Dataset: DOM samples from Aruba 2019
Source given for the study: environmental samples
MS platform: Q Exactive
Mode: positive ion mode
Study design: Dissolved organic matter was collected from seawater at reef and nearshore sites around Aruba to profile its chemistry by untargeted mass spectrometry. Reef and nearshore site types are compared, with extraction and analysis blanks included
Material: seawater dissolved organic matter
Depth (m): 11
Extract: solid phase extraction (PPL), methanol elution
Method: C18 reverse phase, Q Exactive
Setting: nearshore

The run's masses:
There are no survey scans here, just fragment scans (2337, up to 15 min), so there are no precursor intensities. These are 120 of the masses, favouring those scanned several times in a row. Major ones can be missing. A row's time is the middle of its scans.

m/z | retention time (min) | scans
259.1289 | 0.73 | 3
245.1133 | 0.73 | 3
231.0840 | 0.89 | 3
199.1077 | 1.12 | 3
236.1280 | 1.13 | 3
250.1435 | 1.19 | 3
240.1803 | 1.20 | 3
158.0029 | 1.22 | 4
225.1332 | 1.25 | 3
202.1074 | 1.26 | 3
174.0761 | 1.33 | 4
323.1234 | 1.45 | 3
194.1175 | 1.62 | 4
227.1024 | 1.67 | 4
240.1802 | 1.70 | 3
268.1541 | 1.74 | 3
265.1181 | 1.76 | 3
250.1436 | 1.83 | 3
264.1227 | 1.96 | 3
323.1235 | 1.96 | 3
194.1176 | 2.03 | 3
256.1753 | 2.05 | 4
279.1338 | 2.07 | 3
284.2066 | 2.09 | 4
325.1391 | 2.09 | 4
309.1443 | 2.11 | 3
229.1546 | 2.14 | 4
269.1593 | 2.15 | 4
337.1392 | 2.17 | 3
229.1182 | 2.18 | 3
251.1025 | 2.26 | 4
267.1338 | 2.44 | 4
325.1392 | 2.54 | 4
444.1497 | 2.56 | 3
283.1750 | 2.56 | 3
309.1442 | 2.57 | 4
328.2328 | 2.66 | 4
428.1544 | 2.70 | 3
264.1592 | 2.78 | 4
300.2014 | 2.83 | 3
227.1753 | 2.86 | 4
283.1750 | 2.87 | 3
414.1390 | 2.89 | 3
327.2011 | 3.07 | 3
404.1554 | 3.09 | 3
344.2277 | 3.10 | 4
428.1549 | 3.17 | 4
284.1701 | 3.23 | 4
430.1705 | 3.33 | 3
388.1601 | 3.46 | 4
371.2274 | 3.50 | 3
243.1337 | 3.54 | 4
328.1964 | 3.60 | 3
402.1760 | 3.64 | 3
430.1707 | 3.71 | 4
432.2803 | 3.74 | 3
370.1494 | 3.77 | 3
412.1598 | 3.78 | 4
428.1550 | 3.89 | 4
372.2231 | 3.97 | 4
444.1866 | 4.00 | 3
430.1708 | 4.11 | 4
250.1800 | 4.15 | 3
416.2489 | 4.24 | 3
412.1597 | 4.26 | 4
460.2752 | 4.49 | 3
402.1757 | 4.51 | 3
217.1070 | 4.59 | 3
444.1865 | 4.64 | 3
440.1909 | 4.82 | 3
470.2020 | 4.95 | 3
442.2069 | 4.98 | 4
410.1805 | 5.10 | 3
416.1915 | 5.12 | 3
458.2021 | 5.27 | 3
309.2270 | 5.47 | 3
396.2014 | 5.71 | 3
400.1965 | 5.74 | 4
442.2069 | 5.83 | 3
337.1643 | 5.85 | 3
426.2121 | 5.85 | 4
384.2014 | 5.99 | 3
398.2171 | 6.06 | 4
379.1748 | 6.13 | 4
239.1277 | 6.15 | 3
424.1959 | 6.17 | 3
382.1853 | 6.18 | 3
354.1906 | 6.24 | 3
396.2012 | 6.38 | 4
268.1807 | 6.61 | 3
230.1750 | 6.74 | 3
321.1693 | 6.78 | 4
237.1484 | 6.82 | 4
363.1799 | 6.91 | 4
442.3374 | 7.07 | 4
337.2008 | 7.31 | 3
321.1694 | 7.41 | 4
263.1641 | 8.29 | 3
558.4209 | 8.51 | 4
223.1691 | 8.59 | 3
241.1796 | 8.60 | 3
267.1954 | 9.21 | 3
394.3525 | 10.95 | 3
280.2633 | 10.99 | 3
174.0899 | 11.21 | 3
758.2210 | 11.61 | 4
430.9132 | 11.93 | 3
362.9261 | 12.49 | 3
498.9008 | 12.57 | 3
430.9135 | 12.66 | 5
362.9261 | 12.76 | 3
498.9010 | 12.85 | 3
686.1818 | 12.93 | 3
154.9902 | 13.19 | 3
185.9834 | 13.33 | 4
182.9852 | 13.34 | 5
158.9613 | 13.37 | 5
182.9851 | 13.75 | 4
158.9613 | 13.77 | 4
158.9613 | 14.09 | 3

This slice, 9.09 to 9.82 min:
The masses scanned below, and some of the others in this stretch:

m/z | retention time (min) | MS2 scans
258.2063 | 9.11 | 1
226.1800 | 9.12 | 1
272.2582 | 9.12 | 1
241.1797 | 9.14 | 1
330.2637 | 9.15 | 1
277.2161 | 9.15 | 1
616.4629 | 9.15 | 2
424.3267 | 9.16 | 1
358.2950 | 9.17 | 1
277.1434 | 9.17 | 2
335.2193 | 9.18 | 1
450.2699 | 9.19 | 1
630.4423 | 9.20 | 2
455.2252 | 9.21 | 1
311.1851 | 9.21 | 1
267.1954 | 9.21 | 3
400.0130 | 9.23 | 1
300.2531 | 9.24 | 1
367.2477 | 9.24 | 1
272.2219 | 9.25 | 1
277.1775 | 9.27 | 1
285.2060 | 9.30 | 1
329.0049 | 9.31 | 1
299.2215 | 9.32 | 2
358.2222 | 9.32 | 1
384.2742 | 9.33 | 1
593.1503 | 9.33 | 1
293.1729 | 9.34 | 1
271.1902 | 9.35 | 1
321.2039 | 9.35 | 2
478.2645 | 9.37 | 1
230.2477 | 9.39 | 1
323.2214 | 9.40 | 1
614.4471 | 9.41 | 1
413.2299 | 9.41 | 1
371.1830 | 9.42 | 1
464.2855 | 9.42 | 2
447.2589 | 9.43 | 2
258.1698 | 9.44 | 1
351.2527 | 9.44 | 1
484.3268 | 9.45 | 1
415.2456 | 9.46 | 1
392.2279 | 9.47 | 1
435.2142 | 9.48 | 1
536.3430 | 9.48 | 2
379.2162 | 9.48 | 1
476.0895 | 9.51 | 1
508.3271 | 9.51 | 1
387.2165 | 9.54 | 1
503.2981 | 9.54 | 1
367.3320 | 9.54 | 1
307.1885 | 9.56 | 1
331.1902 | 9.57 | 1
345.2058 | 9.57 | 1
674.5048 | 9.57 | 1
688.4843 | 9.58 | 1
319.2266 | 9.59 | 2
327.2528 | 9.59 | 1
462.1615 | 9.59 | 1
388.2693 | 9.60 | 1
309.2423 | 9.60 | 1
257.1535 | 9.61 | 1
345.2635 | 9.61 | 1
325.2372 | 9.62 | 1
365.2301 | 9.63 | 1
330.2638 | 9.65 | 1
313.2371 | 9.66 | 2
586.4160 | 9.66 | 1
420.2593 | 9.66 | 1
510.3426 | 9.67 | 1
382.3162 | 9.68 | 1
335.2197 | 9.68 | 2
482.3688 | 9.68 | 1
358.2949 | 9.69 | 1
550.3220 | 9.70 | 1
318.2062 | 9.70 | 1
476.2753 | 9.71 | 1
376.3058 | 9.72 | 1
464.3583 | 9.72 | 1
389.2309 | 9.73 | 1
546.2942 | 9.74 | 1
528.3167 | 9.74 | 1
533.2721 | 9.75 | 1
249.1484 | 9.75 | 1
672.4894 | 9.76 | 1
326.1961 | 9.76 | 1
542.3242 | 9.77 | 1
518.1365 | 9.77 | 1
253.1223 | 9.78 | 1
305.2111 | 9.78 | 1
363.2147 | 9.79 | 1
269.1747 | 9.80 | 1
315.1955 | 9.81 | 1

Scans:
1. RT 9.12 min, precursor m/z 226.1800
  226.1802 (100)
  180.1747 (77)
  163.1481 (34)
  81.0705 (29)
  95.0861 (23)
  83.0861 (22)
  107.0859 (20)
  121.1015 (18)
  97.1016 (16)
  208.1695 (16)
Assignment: Composition C13H24NO2+; not identified further. Estimated probability 1.00.
Peak formulas, by exact mass:
  m/z 81.0705 C6H9+ loss of C7H15NO2
  m/z 83.0861 C6H11+ loss of C7H13NO2
  m/z 95.0861 C7H11+ loss of C6H13NO2
  m/z 97.1016 C7H13+ loss of C6H11NO2
  m/z 107.0859 C8H11+ loss of C5H13NO2
  m/z 121.1015 C9H13+ loss of C4H11NO2
  m/z 163.1481 C12H19+ loss of CH5NO2
  m/z 180.1747 C12H22N+ loss of CH2O2
  m/z 208.1695 C13H22NO+ loss of H2O
  m/z 226.1802 precursor

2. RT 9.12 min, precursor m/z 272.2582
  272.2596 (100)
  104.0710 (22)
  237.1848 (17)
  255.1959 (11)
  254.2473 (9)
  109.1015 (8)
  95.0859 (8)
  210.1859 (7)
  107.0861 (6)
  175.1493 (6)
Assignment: Composition C16H34NO2+; not identified further. Estimated probability 0.99.
Peak formulas, by exact mass:
  m/z 95.0859 C7H11+
  m/z 104.0710 C4H10NO2+ loss of C12H24
  m/z 107.0861 C8H11+
  m/z 109.1015 C8H13+
  m/z 210.1859 C13H24NO+
  m/z 254.2473 C16H32NO+ loss of H2O
  m/z 272.2596 precursor

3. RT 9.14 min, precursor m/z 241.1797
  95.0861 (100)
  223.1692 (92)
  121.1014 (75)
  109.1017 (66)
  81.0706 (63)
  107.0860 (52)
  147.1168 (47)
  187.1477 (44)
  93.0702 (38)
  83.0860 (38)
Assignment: Ion C14H25O3+, likely [M+H]+ of C14H24O3; structure open. Estimated probability 0.92.
Peak formulas, by exact mass:
  m/z 81.0706 C6H9+ loss of C8H16O3
  m/z 83.0860 C6H11+ loss of C8H14O3
  m/z 93.0702 C7H9+ loss of C7H16O3
  m/z 95.0861 C7H11+ loss of C7H14O3
  m/z 107.0860 C8H11+ loss of C6H14O3
  m/z 109.1017 C8H13+ loss of C6H12O3
  m/z 121.1014 C9H13+ loss of C5H12O3
  m/z 147.1168 C11H15+
  m/z 187.1477 C14H19+ loss of 3 H2O
  m/z 223.1692 C14H23O2+ loss of H2O

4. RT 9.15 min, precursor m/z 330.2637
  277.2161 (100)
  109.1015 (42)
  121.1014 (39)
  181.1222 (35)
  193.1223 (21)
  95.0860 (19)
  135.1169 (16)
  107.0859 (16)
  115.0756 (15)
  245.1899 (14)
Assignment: Ion C18H36NO4+, likely [M+NH4]+ of C18H32O4; structure open. Estimated probability 0.89.
Peak formulas, by exact mass:
  m/z 95.0860 C7H11+
  m/z 107.0859 C8H11+
  m/z 109.1015 C8H13+
  m/z 115.0756 C6H11O2+
  m/z 121.1014 C9H13+
  m/z 135.1169 C10H15+
  m/z 181.1222 C11H17O2+
  m/z 245.1899 C17H25O+
  m/z 277.2161 C18H29O2+ loss of 2 H2O + NH3

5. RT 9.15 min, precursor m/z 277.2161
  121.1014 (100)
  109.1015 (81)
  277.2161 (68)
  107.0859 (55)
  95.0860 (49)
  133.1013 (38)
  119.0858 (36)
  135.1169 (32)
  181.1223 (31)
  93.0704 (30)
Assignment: Appears at about the same time as scan 4, and together they fit one molecule, C18H32O4, as [M+NH4]+ there and [M+H-2H2O]+ here. That would make the ion C18H29O2+.
Peak formulas, by exact mass:
  m/z 93.0704 C7H9+ loss of C11H20O2
  m/z 95.0860 C7H11+ loss of C11H18O2
  m/z 107.0859 C8H11+ loss of C10H18O2
  m/z 109.1015 C8H13+ loss of C10H16O2
  m/z 119.0858 C9H11+ loss of C9H18O2
  m/z 121.1014 C9H13+ loss of C9H16O2
  m/z 133.1013 C10H13+ loss of C8H16O2
  m/z 135.1169 C10H15+ loss of C8H14O2
  m/z 181.1223 C11H17O2+ loss of C7H12
  m/z 277.2161 precursor

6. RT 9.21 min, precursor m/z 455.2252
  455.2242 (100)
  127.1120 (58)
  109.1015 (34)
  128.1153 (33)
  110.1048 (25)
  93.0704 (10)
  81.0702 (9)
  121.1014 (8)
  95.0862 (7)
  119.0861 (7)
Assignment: Ion C21H36NaO9+, likely [M+Na]+ of C21H36O9; structure open. This ion alone may not settle the call. Estimated probability 0.93.
Peak formulas, by exact mass:
  m/z 81.0702 C6H9+
  m/z 93.0704 C7H9+
  m/z 95.0862 C7H11+
  m/z 109.1015 C8H13+
  m/z 119.0861 C9H11+
  m/z 121.1014 C9H13+
  m/z 127.1120 C8H15O+
  m/z 455.2242 precursor

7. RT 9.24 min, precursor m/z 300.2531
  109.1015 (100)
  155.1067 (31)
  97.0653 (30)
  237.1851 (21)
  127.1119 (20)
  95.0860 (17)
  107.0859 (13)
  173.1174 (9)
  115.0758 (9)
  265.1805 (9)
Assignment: Ion C17H34NO3+, likely [M+NH4]+ of C17H30O3; structure open. Estimated probability 0.82.
Peak formulas, by exact mass:
  m/z 95.0860 C7H11+
  m/z 97.0653 C6H9O+
  m/z 107.0859 C8H11+
  m/z 109.1015 C8H13+ loss of C9H21NO3
  m/z 115.0758 C6H11O2+ loss of C11H23NO
  m/z 127.1119 C8H15O+ loss of C9H19NO2
  m/z 155.1067 C9H15O2+ loss of C8H19NO
  m/z 173.1174 C9H17O3+ loss of C8H17N
  m/z 237.1851 C15H25O2+

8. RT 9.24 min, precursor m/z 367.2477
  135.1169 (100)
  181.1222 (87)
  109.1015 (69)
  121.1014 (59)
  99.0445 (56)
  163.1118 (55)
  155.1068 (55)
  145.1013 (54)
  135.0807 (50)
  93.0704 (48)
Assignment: Composition C21H35O5+; not identified further. Estimated probability 1.00.
Peak formulas, by exact mass:
  m/z 93.0704 C7H9+
  m/z 99.0445 C5H7O2+
  m/z 109.1015 C8H13+
  m/z 121.1014 C9H13+
  m/z 135.0807 C9H11O+
  m/z 135.1169 C10H15+
  m/z 145.1013 C11H13+
  m/z 155.1068 C9H15O2+
  m/z 163.1118 C11H15O+
  m/z 181.1222 C11H17O2+ loss of C10H18O3

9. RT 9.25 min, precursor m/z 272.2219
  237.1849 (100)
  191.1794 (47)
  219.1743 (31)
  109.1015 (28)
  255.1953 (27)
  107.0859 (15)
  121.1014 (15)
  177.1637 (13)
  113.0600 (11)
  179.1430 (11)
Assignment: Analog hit: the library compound | C=CC(C)(O)CCC=C(C)C1CC=C(C)C(=O)O1 | [M+NH4]+ | delta +4.0313 | +H4. Ion C15H30NO3+, neutral C15H26O3. The link is tentative.
Peak formulas, by exact mass:
  m/z 107.0859 C8H11+
  m/z 109.1015 C8H13+ loss of C7H17NO3
  m/z 113.0600 C6H9O2+ loss of C9H21NO
  m/z 121.1014 C9H13+
  m/z 177.1637 C13H21+
  m/z 191.1794 C14H23+
  m/z 219.1743 C15H23O+ loss of 2 H2O + NH3
  m/z 237.1849 C15H25O2+ loss of H2O + NH3

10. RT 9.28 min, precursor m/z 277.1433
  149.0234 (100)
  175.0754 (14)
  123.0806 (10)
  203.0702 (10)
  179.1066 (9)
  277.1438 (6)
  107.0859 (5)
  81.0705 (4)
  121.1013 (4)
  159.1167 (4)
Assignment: Composition C16H21O4+; not identified further. Estimated probability 1.00.
Peak formulas, by exact mass:
  m/z 81.0705 C6H9+ loss of C10H12O4
  m/z 107.0859 C8H11+ loss of C8H10O4
  m/z 121.1013 C9H13+ loss of C7H8O4
  m/z 123.0806 C8H11O+ loss of C8H10O3
  m/z 149.0234 C8H5O3+ loss of C8H16O
  m/z 175.0754 C11H11O2+ loss of C5H10O2
  m/z 179.1066 C11H15O2+ loss of C5H6O2
  m/z 203.0702 C12H11O3+ loss of C4H10O
  m/z 277.1438 precursor

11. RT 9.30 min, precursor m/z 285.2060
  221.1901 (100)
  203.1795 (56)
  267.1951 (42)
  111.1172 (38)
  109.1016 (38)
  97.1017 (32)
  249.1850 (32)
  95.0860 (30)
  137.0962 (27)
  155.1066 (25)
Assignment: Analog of Dodecanedioic acid (O=C(O)CCCCCCCCCCC(=O)O); mass difference +54.0470, +C4H6. So [M+H]+ of C16H28O4. The link is tentative.
Peak formulas, by exact mass:
  m/z 95.0860 C7H11+ loss of C9H18O4
  m/z 97.1017 C7H13+ loss of C9H16O4
  m/z 109.1016 C8H13+ loss of C8H16O4
  m/z 111.1172 C8H15+ loss of C8H14O4
  m/z 137.0962 C9H13O+ loss of C7H16O3
  m/z 155.1066 C9H15O2+ loss of C7H14O2
  m/z 203.1795 C15H23+
  m/z 221.1901 C15H25O+ loss of CH2O2 + H2O
  m/z 249.1850 C16H25O2+ loss of 2 H2O
  m/z 267.1951 C16H27O3+ loss of H2O

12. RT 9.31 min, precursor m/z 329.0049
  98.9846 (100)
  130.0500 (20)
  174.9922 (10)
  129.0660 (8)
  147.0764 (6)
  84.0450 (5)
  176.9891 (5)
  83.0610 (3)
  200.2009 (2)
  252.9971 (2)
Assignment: Low-mass fragments fit 84.0450 C4H6NO+.

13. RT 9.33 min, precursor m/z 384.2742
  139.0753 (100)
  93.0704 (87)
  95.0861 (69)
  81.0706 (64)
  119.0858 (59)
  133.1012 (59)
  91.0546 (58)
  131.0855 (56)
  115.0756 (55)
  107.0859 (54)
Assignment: Ion C21H38NO5+, likely [M+NH4]+ of C21H34O5; structure open. Estimated probability 0.89.
Peak formulas, by exact mass:
  m/z 81.0706 C6H9+
  m/z 91.0546 C7H7+
  m/z 93.0704 C7H9+
  m/z 95.0861 C7H11+
  m/z 107.0859 C8H11+
  m/z 115.0756 C6H11O2+
  m/z 119.0858 C9H11+
  m/z 131.0855 C10H11+
  m/z 133.1012 C10H13+
  m/z 139.0753 C8H11O2+

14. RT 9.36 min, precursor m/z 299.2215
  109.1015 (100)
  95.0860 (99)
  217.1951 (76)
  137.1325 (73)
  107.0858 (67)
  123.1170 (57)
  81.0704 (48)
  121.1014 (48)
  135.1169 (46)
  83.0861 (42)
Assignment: Ion C17H31O4+, likely [M+H]+ of C17H30O4; structure open. Estimated probability 0.85.
Peak formulas, by exact mass:
  m/z 81.0704 C6H9+
  m/z 83.0861 C6H11+
  m/z 95.0860 C7H11+
  m/z 107.0858 C8H11+ loss of C9H20O4
  m/z 109.1015 C8H13+ loss of C9H18O4
  m/z 121.1014 C9H13+ loss of C8H18O4
  m/z 123.1170 C9H15+ loss of C8H16O4
  m/z 135.1169 C10H15+ loss of C7H16O4
  m/z 137.1325 C10H17+ loss of C7H14O4
  m/z 217.1951 C16H25+

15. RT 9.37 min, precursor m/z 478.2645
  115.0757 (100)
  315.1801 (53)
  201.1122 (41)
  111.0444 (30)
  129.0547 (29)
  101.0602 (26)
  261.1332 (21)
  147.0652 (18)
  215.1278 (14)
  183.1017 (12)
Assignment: Ion C22H40NO10+, likely [M+NH4]+ of C22H36O10; structure open. Estimated probability 0.99.
Peak formulas, by exact mass:
  m/z 101.0602 C5H9O2+
  m/z 111.0444 C6H7O2+
  m/z 115.0757 C6H11O2+
  m/z 129.0547 C6H9O3+
  m/z 147.0652 C6H11O4+
  m/z 183.1017 C10H15O3+
  m/z 201.1122 C10H17O4+
  m/z 215.1278 C11H19O4+
  m/z 261.1332 C12H21O6+
  m/z 315.1801 C16H27O6+ loss of C6H13NO4

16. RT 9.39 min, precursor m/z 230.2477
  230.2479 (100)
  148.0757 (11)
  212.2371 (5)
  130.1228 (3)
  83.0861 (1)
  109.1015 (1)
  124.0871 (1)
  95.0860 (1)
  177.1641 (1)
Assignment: Composition C14H32NO+; not identified further.

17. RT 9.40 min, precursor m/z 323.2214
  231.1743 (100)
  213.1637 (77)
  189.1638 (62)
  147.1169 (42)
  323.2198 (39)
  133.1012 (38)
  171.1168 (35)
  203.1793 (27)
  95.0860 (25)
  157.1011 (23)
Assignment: Composition C19H31O4+; not identified further. Estimated probability 1.00.
Peak formulas, by exact mass:
  m/z 95.0860 C7H11+
  m/z 133.1012 C10H13+ loss of C9H18O4
  m/z 147.1169 C11H15+ loss of C8H16O4
  m/z 157.1011 C12H13+
  m/z 171.1168 C13H15+
  m/z 189.1638 C14H21+ loss of C5H10O4
  m/z 203.1793 C15H23+ loss of C4H8O4
  m/z 213.1637 C16H21+
  m/z 231.1743 C16H23O+ loss of C3H8O3
  m/z 323.2198 precursor

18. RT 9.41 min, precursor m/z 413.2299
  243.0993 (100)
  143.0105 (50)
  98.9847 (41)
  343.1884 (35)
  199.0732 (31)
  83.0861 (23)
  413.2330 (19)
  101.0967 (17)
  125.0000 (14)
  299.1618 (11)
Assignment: Ion C18H38O8P+, likely [M+H]+ of C18H37O8P; structure open. Estimated probability 0.92.
Peak formulas, by exact mass:
  m/z 83.0861 C6H11+
  m/z 98.9847 H4O4P+
  m/z 101.0967 C6H13O+
  m/z 125.0000 C2H6O4P+
  m/z 143.0105 C2H8O5P+
  m/z 199.0732 C6H16O5P+
  m/z 243.0993 C8H20O6P+ loss of C10H18O2
  m/z 299.1618 C12H28O6P+ loss of C6H10O2
  m/z 343.1884 C14H32O7P+ loss of C4H6O
  m/z 413.2330 precursor

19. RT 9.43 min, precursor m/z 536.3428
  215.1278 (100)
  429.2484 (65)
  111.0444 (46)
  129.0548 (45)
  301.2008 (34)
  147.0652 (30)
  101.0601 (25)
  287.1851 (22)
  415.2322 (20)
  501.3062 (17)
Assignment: Ion C26H50NO10+, likely [M+NH4]+ of C26H46O10; structure open. Estimated probability 0.96.
Peak formulas, by exact mass:
  m/z 101.0601 C5H9O2+
  m/z 111.0444 C6H7O2+
  m/z 129.0548 C6H9O3+
  m/z 147.0652 C6H11O4+
  m/z 215.1278 C11H19O4+
  m/z 287.1851 C15H27O5+
  m/z 301.2008 C16H29O5+
  m/z 501.3062 C26H45O9+ loss of H2O + NH3

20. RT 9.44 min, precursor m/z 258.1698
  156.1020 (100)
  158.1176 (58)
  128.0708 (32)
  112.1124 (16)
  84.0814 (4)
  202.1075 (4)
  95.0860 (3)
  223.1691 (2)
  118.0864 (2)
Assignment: Composition C13H24NO4+; not identified further. Estimated probability 1.00.
Peak formulas, by exact mass:
  m/z 112.1124 C7H14N+ loss of C6H10O4
  m/z 128.0708 C6H10NO2+ loss of C7H14O2
  m/z 156.1020 C8H14NO2+ loss of C5H10O2
  m/z 158.1176 C8H16NO2+ loss of C5H8O2

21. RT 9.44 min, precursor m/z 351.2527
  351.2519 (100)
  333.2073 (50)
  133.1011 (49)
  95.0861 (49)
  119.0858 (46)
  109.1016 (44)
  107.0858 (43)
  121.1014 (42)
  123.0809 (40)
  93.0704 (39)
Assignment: Composition C21H35O4+; not identified further. Estimated probability 1.00.
Peak formulas, by exact mass:
  m/z 93.0704 C7H9+
  m/z 95.0861 C7H11+
  m/z 107.0858 C8H11+
  m/z 109.1016 C8H13+
  m/z 119.0858 C9H11+
  m/z 121.1014 C9H13+
  m/z 123.0809 C8H11O+
  m/z 133.1011 C10H13+
  m/z 351.2519 precursor

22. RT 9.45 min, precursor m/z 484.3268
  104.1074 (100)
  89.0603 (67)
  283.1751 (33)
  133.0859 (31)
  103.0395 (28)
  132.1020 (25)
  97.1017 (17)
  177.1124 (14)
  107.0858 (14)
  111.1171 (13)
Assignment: Ion formula probably C26H46NO7+. Estimated probability 0.88.
Peak formulas, by exact mass:
  m/z 97.1017 C7H13+
  m/z 103.0395 C4H7O3+
  m/z 104.1074 C5H14NO+
  m/z 107.0858 C8H11+
  m/z 111.1171 C8H15+
  m/z 132.1020 C6H14NO2+
  m/z 283.1751 C12H27O7+

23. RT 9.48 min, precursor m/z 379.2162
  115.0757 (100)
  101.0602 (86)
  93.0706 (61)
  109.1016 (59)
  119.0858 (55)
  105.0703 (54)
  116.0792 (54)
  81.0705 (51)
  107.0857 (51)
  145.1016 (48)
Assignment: Low-mass fragments fit 145.1016 C11H13+, 119.0858 C9H11+, 115.0757 C6H11O2+, 109.1016 C8H13+, 107.0857 C8H11+, 105.0703 C8H9+, 101.0602 C5H9O2+.

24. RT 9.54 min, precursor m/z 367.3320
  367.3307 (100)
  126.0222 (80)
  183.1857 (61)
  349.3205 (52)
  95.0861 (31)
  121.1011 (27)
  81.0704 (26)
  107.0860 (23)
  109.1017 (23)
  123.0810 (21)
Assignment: Ion C22H43N2O2+, likely [M+H]+ of C22H42N2O2; structure open. Estimated probability 0.84.
Peak formulas, by exact mass:
  m/z 81.0704 C6H9+
  m/z 95.0861 C7H11+
  m/z 107.0860 C8H11+
  m/z 109.1017 C8H13+
  m/z 121.1011 C9H13+
  m/z 123.0810 C8H11O+
  m/z 183.1857 C11H23N2+ loss of C11H20O2
  m/z 367.3307 precursor
Ranked candidates for C22H42N2O2 [M+H]+:
  1,13-diazacyclotetracosane-2,14-dione, O=C1CCCCCCCCCCNC(=O)CCCCCCCCCCN1 (0.27)
  not listed (0.73)

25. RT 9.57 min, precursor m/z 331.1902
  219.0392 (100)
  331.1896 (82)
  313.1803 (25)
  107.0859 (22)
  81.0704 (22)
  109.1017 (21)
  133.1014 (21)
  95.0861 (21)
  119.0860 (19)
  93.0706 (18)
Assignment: Composition C20H27O4+; not identified further. Estimated probability 0.99.
Peak formulas, by exact mass:
  m/z 81.0704 C6H9+
  m/z 93.0706 C7H9+
  m/z 95.0861 C7H11+
  m/z 107.0859 C8H11+
  m/z 109.1017 C8H13+
  m/z 119.0860 C9H11+
  m/z 133.1014 C10H13+ loss of C10H14O4
  m/z 313.1803 C20H25O3+ loss of H2O
  m/z 331.1896 precursor

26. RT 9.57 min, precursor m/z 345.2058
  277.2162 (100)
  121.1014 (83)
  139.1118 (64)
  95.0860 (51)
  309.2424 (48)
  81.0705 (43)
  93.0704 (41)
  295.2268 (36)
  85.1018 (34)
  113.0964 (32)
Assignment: Composition C21H29O4+; not identified further. Estimated probability 0.93.
Peak formulas, by exact mass:
  m/z 81.0705 C6H9+
  m/z 85.1018 C6H13+
  m/z 93.0704 C7H9+
  m/z 95.0860 C7H11+
  m/z 113.0964 C7H13O+
  m/z 121.1014 C9H13+
  m/z 139.1118 C9H15O+

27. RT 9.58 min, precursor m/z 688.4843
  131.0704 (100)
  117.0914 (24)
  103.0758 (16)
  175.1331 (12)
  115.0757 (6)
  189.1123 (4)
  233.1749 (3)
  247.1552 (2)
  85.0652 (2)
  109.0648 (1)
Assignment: Ion C33H70NO13+, likely [M+NH4]+ of C33H66O13; structure open. Estimated probability 0.98.
Peak formulas, by exact mass:
  m/z 103.0758 C5H11O2+
  m/z 115.0757 C6H11O2+
  m/z 117.0914 C6H13O2+
  m/z 131.0704 C6H11O3+
  m/z 175.1331 C9H19O3+
  m/z 189.1123 C9H17O4+
Ranked candidates for C33H66O13 [M+NH4]+:
  CC(O)COC(C)COC(C)COC(C)COC(C)COC(C)COC(C)COC(C)COC(C)COC(C)COC(C)C(=O)O (in silico) (0.12)
  CC(O)COC(C)COC(C)COC(C)COC(C)COC(C)COC(C)COC(C)COC(C)COC(C)COCCC(=O)O (0.06)
  not listed (0.82)

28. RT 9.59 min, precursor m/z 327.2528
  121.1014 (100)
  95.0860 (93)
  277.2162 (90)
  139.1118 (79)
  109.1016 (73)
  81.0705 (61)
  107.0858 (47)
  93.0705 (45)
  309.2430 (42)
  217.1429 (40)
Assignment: Ion C19H35O4+, likely [M+H]+ of C19H34O4; structure open. Estimated probability 0.94.
Peak formulas, by exact mass:
  m/z 81.0705 C6H9+
  m/z 93.0705 C7H9+
  m/z 95.0860 C7H11+
  m/z 107.0858 C8H11+
  m/z 109.1016 C8H13+
  m/z 121.1014 C9H13+
  m/z 139.1118 C9H15O+ loss of C10H20O3
  m/z 217.1429 C11H21O4+ loss of C8H14
  m/z 277.2162 C18H29O2+
  m/z 309.2430 C19H33O3+ loss of H2O

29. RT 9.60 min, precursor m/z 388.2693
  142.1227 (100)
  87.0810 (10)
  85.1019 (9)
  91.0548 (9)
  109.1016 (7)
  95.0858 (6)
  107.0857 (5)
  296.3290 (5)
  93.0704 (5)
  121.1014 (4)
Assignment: Ion formula probably C20H38NO6+. Estimated probability 0.87.
Peak formulas, by exact mass:
  m/z 85.1019 C6H13+
  m/z 87.0810 C5H11O+
  m/z 91.0548 C7H7+
  m/z 93.0704 C7H9+
  m/z 95.0858 C7H11+
  m/z 107.0857 C8H11+
  m/z 109.1016 C8H13+
  m/z 121.1014 C9H13+
  m/z 142.1227 C8H16NO+
Ranked candidates for C20H34O6 [M+NH4]+:
  TXB2, CCCCCC(O)C=CC1OC(O)CC(O)C1CC=CCCCC(=O)O (0.25)
  not listed (0.75)

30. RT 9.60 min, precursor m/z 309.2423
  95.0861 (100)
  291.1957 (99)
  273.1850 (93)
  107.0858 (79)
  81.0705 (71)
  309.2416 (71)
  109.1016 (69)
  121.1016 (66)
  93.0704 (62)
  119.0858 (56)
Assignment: Appears at about the same time as scan 28, and the two masses fit one molecule, C19H34O4, as [M+H]+ there and [M+H-H2O]+ here. That would make the ion C19H33O3+.
Peak formulas, by exact mass:
  m/z 81.0705 C6H9+
  m/z 93.0704 C7H9+
  m/z 95.0861 C7H11+
  m/z 107.0858 C8H11+
  m/z 109.1016 C8H13+
  m/z 119.0858 C9H11+ loss of C10H22O3
  m/z 121.1016 C9H13+ loss of C10H20O3
  m/z 309.2416 precursor

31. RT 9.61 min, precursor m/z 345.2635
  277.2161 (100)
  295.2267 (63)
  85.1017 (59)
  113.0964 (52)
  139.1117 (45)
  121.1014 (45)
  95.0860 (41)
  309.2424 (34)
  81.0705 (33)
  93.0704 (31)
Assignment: A weak lead: FA 18:1;O3 methyl ester, C19H36O5, [M+H]+. Estimated probability 0.54.
Peak formulas, by exact mass:
  m/z 81.0705 C6H9+
  m/z 85.1017 C6H13+
  m/z 93.0704 C7H9+
  m/z 95.0860 C7H11+
  m/z 113.0964 C7H13O+
  m/z 121.1014 C9H13+
  m/z 139.1117 C9H15O+
  m/z 277.2161 C18H29O2+
  m/z 295.2267 C18H31O3+
  m/z 309.2424 C19H33O3+ loss of 2 H2O

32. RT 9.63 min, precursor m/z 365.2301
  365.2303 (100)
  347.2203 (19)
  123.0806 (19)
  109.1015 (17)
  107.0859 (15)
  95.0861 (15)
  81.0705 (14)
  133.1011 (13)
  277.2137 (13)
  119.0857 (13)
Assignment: Composition C19H34NaO5+; not identified further. This ion alone may not settle the call. Estimated probability 0.96.
Peak formulas, by exact mass:
  m/z 81.0705 C6H9+
  m/z 95.0861 C7H11+
  m/z 107.0859 C8H11+
  m/z 109.1015 C8H13+
  m/z 119.0857 C9H11+
  m/z 123.0806 C8H11O+
  m/z 133.1011 C10H13+
  m/z 277.2137 C16H30NaO2+ loss of C3H4O3
  m/z 347.2203 C19H32NaO4+ loss of H2O
  m/z 365.2303 precursor

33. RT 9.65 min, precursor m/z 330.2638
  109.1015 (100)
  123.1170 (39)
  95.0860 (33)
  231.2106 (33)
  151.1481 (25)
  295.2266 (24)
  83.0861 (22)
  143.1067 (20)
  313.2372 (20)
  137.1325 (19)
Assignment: Ion C18H36NO4+, likely [M+NH4]+ of C18H32O4; structure open. Estimated probability 0.98.
Peak formulas, by exact mass:
  m/z 83.0861 C6H11+
  m/z 95.0860 C7H11+
  m/z 109.1015 C8H13+
  m/z 123.1170 C9H15+
  m/z 137.1325 C10H17+ loss of C8H19NO4
  m/z 143.1067 C8H15O2+ loss of C10H21NO2
  m/z 151.1481 C11H19+ loss of C7H17NO4
  m/z 231.2106 C17H27+
  m/z 295.2266 C18H31O3+ loss of H2O + NH3
  m/z 313.2372 C18H33O4+ loss of NH3

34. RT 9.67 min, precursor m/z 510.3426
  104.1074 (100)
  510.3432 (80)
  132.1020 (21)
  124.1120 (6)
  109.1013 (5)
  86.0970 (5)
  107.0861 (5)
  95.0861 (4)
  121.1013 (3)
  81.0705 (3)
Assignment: [M+H]+ of C28H47NO7; probably LDGCC 18:4, CCC=CCC=CCC=CCC=CCCCCC(=O)OCC(O)COC(OCC[N+](C)(C)C)C(=O)[O-] or a near isomer. Estimated probability 0.74.
Peak formulas, by exact mass:
  m/z 86.0970 C5H12N+
  m/z 104.1074 C5H14NO+
  m/z 107.0861 C8H11+
  m/z 109.1013 C8H13+
  m/z 124.1120 C8H14N+
  m/z 132.1020 C6H14NO2+
  m/z 510.3432 precursor

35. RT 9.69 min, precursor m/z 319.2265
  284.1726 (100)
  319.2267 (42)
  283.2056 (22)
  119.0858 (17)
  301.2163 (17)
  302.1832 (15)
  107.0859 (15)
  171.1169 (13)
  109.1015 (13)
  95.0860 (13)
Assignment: Composition C20H31O3+; not identified further. Estimated probability 1.00.
Peak formulas, by exact mass:
  m/z 95.0860 C7H11+
  m/z 107.0859 C8H11+
  m/z 109.1015 C8H13+
  m/z 119.0858 C9H11+
  m/z 171.1169 C13H15+ loss of C7H16O3
  m/z 283.2056 C20H27O+ loss of 2 H2O
  m/z 301.2163 C20H29O2+ loss of H2O
  m/z 319.2267 precursor

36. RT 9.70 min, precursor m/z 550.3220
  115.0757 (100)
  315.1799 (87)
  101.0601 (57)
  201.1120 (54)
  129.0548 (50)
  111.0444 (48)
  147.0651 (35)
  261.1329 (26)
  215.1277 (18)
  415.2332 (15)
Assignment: Ion C26H48NO11+, likely [M+NH4]+ of C26H44O11; structure open. Estimated probability 0.95.
Peak formulas, by exact mass:
  m/z 101.0601 C5H9O2+
  m/z 111.0444 C6H7O2+
  m/z 115.0757 C6H11O2+
  m/z 129.0548 C6H9O3+
  m/z 147.0651 C6H11O4+
  m/z 201.1120 C10H17O4+
  m/z 215.1277 C11H19O4+
  m/z 261.1329 C12H21O6+
  m/z 315.1799 C16H27O6+
  m/z 415.2332 C21H35O8+ loss of C5H13NO3

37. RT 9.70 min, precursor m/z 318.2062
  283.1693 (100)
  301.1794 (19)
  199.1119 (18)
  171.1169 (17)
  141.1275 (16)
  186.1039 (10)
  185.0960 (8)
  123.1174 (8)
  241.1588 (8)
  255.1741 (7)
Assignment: Composition C19H28NO3+; not identified further. Estimated probability 1.00.
Peak formulas, by exact mass:
  m/z 123.1174 C9H15+ loss of C10H13NO3
  m/z 141.1275 C9H17O+ loss of C10H11NO2
  m/z 171.1169 C13H15+ loss of C6H13NO3
  m/z 185.0960 C13H13O+ loss of C6H15NO2
  m/z 199.1119 C14H15O+ loss of C5H13NO2
  m/z 241.1588 C17H21O+ loss of C2H7NO2
  m/z 255.1741 C18H23O+ loss of CH5NO2
  m/z 283.1693 C19H23O2+ loss of H2O + NH3
  m/z 301.1794 C19H25O3+ loss of NH3

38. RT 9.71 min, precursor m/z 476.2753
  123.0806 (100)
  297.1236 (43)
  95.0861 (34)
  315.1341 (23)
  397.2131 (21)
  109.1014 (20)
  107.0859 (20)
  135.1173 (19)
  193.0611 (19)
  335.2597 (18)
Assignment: Ion C25H38N3O6+, likely [M+NH4]+ of C25H34N2O6; structure open. This scan alone may not settle the call. Estimated probability 0.81.
Peak formulas, by exact mass:
  m/z 95.0861 C7H11+
  m/z 107.0859 C8H11+
  m/z 109.1014 C8H13+
  m/z 123.0806 C8H11O+
  m/z 135.1173 C10H15+
  m/z 193.0611 C9H9N2O3+
  m/z 315.1341 C17H19N2O4+ loss of C8H19NO2
  m/z 397.2131 C23H29N2O4+

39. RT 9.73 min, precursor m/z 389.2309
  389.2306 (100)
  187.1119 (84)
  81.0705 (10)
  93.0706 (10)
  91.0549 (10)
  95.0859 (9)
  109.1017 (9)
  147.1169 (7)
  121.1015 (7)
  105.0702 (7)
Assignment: Ion C23H33O5+, likely [M+H]+ of C23H32O5; structure open. Estimated probability 0.87. Likely class: Prenol lipids.
Peak formulas, by exact mass:
  m/z 81.0705 C6H9+
  m/z 91.0549 C7H7+
  m/z 93.0706 C7H9+
  m/z 95.0859 C7H11+
  m/z 105.0702 C8H9+
  m/z 109.1017 C8H13+
  m/z 121.1015 C9H13+
  m/z 147.1169 C11H15+
  m/z 187.1119 C13H15O+
  m/z 389.2306 precursor

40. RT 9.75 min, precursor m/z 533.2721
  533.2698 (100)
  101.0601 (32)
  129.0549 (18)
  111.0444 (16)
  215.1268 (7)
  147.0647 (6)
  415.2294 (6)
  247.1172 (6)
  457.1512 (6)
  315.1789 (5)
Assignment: Ion formula probably C27H42NaO9+. Estimated probability 0.73.
Peak formulas, by exact mass:
  m/z 101.0601 C5H9O2+
  m/z 111.0444 C6H7O2+
  m/z 129.0549 C6H9O3+
  m/z 147.0647 C6H11O4+
  m/z 247.1172 C11H19O6+
  m/z 315.1789 C14H28NaO6+
  m/z 415.2294 C19H36NaO8+ loss of C8H6O
  m/z 533.2698 precursor

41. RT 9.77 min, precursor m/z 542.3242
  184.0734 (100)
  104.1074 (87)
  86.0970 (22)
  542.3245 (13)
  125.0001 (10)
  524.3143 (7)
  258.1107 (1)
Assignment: LPC 20:5, C28H48NO7P, [M+H]+; lysophosphatidylcholine by its class-specific fragments. The chain is known only by its carbons and double bonds.
Peak formulas, by exact mass:
  m/z 86.0970 C5H12N+
  m/z 104.1074 C5H14NO+
  m/z 125.0001 C2H6O4P+
  m/z 184.0734 C5H15NO4P+
  m/z 524.3143 C28H47NO6P+ loss of H2O
  m/z 542.3245 precursor

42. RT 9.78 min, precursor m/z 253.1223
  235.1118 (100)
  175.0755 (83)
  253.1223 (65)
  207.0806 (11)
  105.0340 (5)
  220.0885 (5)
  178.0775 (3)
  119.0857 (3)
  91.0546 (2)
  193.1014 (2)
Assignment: Ion C17H17O2+, likely [M+H]+ of C17H16O2; structure open. Estimated probability 0.99.
Peak formulas, by exact mass:
  m/z 105.0340 C7H5O+ loss of C10H12O
  m/z 175.0755 C11H11O2+ loss of C6H6
  m/z 207.0806 C15H11O+ loss of C2H6O
  m/z 235.1118 C17H15O+ loss of H2O
  m/z 253.1223 precursor

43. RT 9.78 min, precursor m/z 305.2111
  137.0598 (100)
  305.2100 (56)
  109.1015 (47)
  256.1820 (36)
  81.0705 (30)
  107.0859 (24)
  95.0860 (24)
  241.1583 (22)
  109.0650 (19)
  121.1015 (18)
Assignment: Composition C19H29O3+; not identified further. Estimated probability 0.98.
Peak formulas, by exact mass:
  m/z 81.0705 C6H9+
  m/z 95.0860 C7H11+
  m/z 107.0859 C8H11+ loss of C11H18O3
  m/z 109.0650 C7H9O+ loss of C12H20O2
  m/z 109.1015 C8H13+ loss of C11H16O3
  m/z 121.1015 C9H13+ loss of C10H16O3
  m/z 137.0598 C8H9O2+ loss of C11H20O
  m/z 241.1583 C17H21O+
  m/z 256.1820 C18H24O+•
  m/z 305.2100 precursor

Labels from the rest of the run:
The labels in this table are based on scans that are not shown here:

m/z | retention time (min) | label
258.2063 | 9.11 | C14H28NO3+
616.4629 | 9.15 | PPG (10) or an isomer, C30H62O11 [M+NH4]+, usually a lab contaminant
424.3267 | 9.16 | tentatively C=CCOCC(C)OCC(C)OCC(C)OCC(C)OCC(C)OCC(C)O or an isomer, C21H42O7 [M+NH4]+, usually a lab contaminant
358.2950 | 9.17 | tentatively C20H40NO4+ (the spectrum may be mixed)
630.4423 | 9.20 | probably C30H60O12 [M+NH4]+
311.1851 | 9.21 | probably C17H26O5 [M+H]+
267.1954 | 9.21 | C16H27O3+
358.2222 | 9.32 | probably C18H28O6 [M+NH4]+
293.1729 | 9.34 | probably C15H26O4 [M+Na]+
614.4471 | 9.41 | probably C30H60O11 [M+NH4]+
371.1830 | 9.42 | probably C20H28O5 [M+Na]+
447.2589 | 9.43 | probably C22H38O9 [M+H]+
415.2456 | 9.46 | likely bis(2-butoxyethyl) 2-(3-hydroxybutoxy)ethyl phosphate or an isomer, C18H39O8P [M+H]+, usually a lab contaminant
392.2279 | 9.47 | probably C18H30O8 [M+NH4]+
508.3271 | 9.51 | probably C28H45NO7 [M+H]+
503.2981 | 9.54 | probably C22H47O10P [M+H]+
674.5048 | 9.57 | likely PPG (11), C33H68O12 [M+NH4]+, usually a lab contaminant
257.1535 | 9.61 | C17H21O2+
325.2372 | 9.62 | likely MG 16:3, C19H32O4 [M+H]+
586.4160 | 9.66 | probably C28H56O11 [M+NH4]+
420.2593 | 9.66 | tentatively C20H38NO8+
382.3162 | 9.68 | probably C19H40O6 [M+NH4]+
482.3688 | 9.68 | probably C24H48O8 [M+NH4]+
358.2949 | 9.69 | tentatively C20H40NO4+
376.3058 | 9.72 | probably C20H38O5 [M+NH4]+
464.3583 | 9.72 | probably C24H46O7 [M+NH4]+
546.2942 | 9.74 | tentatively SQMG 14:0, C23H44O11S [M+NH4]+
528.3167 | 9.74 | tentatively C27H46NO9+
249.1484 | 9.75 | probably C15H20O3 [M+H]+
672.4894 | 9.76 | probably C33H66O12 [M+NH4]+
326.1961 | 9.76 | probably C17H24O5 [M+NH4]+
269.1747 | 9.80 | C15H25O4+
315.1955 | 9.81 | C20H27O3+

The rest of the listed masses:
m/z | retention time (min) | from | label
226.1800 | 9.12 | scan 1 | C13H24NO2+
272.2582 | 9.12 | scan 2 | C16H34NO2+
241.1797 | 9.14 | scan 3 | probably C14H24O3 [M+H]+
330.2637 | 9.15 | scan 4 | probably C18H32O4 [M+NH4]+
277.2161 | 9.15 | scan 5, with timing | probably [M+H-2H2O]+ of the molecule that gives 330.2637 (C18H32O4)
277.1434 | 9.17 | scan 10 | C16H21O4+
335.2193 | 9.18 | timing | probably [M+Na]+ of the molecule that gives 330.2637 (C18H32O4)
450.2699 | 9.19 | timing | probably [M+NH4]+ of the molecule that gives 455.2252 (C21H36O9)
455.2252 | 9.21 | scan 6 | probably C21H36O9 [M+Na]+
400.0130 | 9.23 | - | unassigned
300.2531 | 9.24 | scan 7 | probably C17H30O3 [M+NH4]+
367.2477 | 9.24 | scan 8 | C21H35O5+
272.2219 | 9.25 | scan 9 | probably C15H26O3 [M+NH4]+
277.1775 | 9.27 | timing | probably [M+Na]+ of the molecule that gives 272.2219 (C15H26O3)
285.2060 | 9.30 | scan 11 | probably C16H28O4 [M+H]+
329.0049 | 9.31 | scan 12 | unassigned
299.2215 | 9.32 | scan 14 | probably C17H30O4 [M+H]+
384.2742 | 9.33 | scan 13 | probably C21H34O5 [M+NH4]+
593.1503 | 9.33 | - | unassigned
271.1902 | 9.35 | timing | probably [M+H]+ of the molecule that gives 293.1729 (C15H26O4)
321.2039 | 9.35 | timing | probably [M+Na]+ of the molecule that gives 299.2215 (C17H30O4)
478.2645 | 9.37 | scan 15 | probably C22H36O10 [M+NH4]+
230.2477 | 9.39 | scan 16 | probably C14H32NO+
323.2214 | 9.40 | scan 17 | C19H31O4+
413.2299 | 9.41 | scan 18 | probably C18H37O8P [M+H]+
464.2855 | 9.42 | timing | probably [M+NH4]+ of the molecule that gives 447.2589 (C22H38O9)
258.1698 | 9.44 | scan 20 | C13H24NO4+
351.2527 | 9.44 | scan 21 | C21H35O4+
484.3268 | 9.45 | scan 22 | tentatively C26H46NO7+
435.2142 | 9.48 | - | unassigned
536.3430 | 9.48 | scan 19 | probably C26H46O10 [M+NH4]+
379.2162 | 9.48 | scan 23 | unassigned
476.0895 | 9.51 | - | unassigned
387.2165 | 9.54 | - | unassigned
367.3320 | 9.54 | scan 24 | probably C22H42N2O2 [M+H]+
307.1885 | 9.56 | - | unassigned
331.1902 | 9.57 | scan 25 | C20H27O4+
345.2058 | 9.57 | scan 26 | C21H29O4+
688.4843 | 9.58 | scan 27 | probably C33H66O13 [M+NH4]+
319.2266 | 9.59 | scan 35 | C20H31O3+
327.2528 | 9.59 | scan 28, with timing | probably [M+H-H2O]+ of the molecule that gives 345.2635 (tentatively FA 18:1;O3 methyl ester)
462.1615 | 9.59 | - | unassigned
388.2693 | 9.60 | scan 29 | tentatively C20H38NO6+
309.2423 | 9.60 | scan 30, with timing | probably [M+H-2H2O]+ of the molecule that gives 345.2635 (tentatively FA 18:1;O3 methyl ester)
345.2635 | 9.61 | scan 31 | tentatively FA 18:1;O3 methyl ester, C19H36O5 [M+H]+
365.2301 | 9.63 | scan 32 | probably C19H34NaO5+
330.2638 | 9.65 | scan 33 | probably C18H32O4 [M+NH4]+
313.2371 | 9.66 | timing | probably [M+H]+ of the molecule that gives 330.2638 (C18H32O4)
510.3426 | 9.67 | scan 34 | likely LDGCC 18:4 or an isomer, C28H47NO7 [M+H]+
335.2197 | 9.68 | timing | probably [M+Na]+ of the molecule that gives 330.2638 (C18H32O4)
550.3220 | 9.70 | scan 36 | probably C26H44O11 [M+NH4]+
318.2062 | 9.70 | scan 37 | C19H28NO3+
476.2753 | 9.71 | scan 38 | probably C25H34N2O6 [M+NH4]+
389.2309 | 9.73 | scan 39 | probably C23H32O5 [M+H]+
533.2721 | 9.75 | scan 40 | tentatively C27H42NaO9+
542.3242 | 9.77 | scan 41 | LPC 20:5, C28H48NO7P [M+H]+
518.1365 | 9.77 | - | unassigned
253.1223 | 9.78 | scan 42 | probably C17H16O2 [M+H]+
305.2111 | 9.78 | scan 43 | C19H29O3+
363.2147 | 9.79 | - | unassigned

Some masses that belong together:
- At 9.15 min, 3 masses probably come from one molecule, C18H32O4: 330.2637 [M+NH4]+, 335.2193 [M+Na]+ and 277.2161 [M+H-2H2O]+.
- At 9.21 min, 2 masses probably come from one molecule, C21H36O9: 455.2252 [M+Na]+ and 450.2699 [M+NH4]+.
- At 9.25 min, 2 masses probably come from one molecule, C15H26O3: 272.2219 [M+NH4]+ and 277.1775 [M+Na]+.
- At 9.32 min, 2 masses probably come from one molecule, C17H30O4: 299.2215 [M+H]+ and 321.2039 [M+Na]+.
- At 9.34 min, 2 masses probably come from one molecule, C15H26O4: 293.1729 [M+Na]+ and 271.1902 [M+H]+.
- At 9.43 min, 2 masses probably come from one molecule, C22H38O9: 447.2589 [M+H]+ and 464.2855 [M+NH4]+.
- At 9.61 min, 3 masses probably come from one molecule, tentatively FA 18:1;O3 methyl ester (C19H36O5): 345.2635 [M+H]+, 327.2528 [M+H-H2O]+ and 309.2423 [M+H-2H2O]+.
- At 9.65 min, 3 masses probably come from one molecule, C18H32O4: 330.2638 [M+NH4]+, 313.2371 [M+H]+ and 335.2197 [M+Na]+.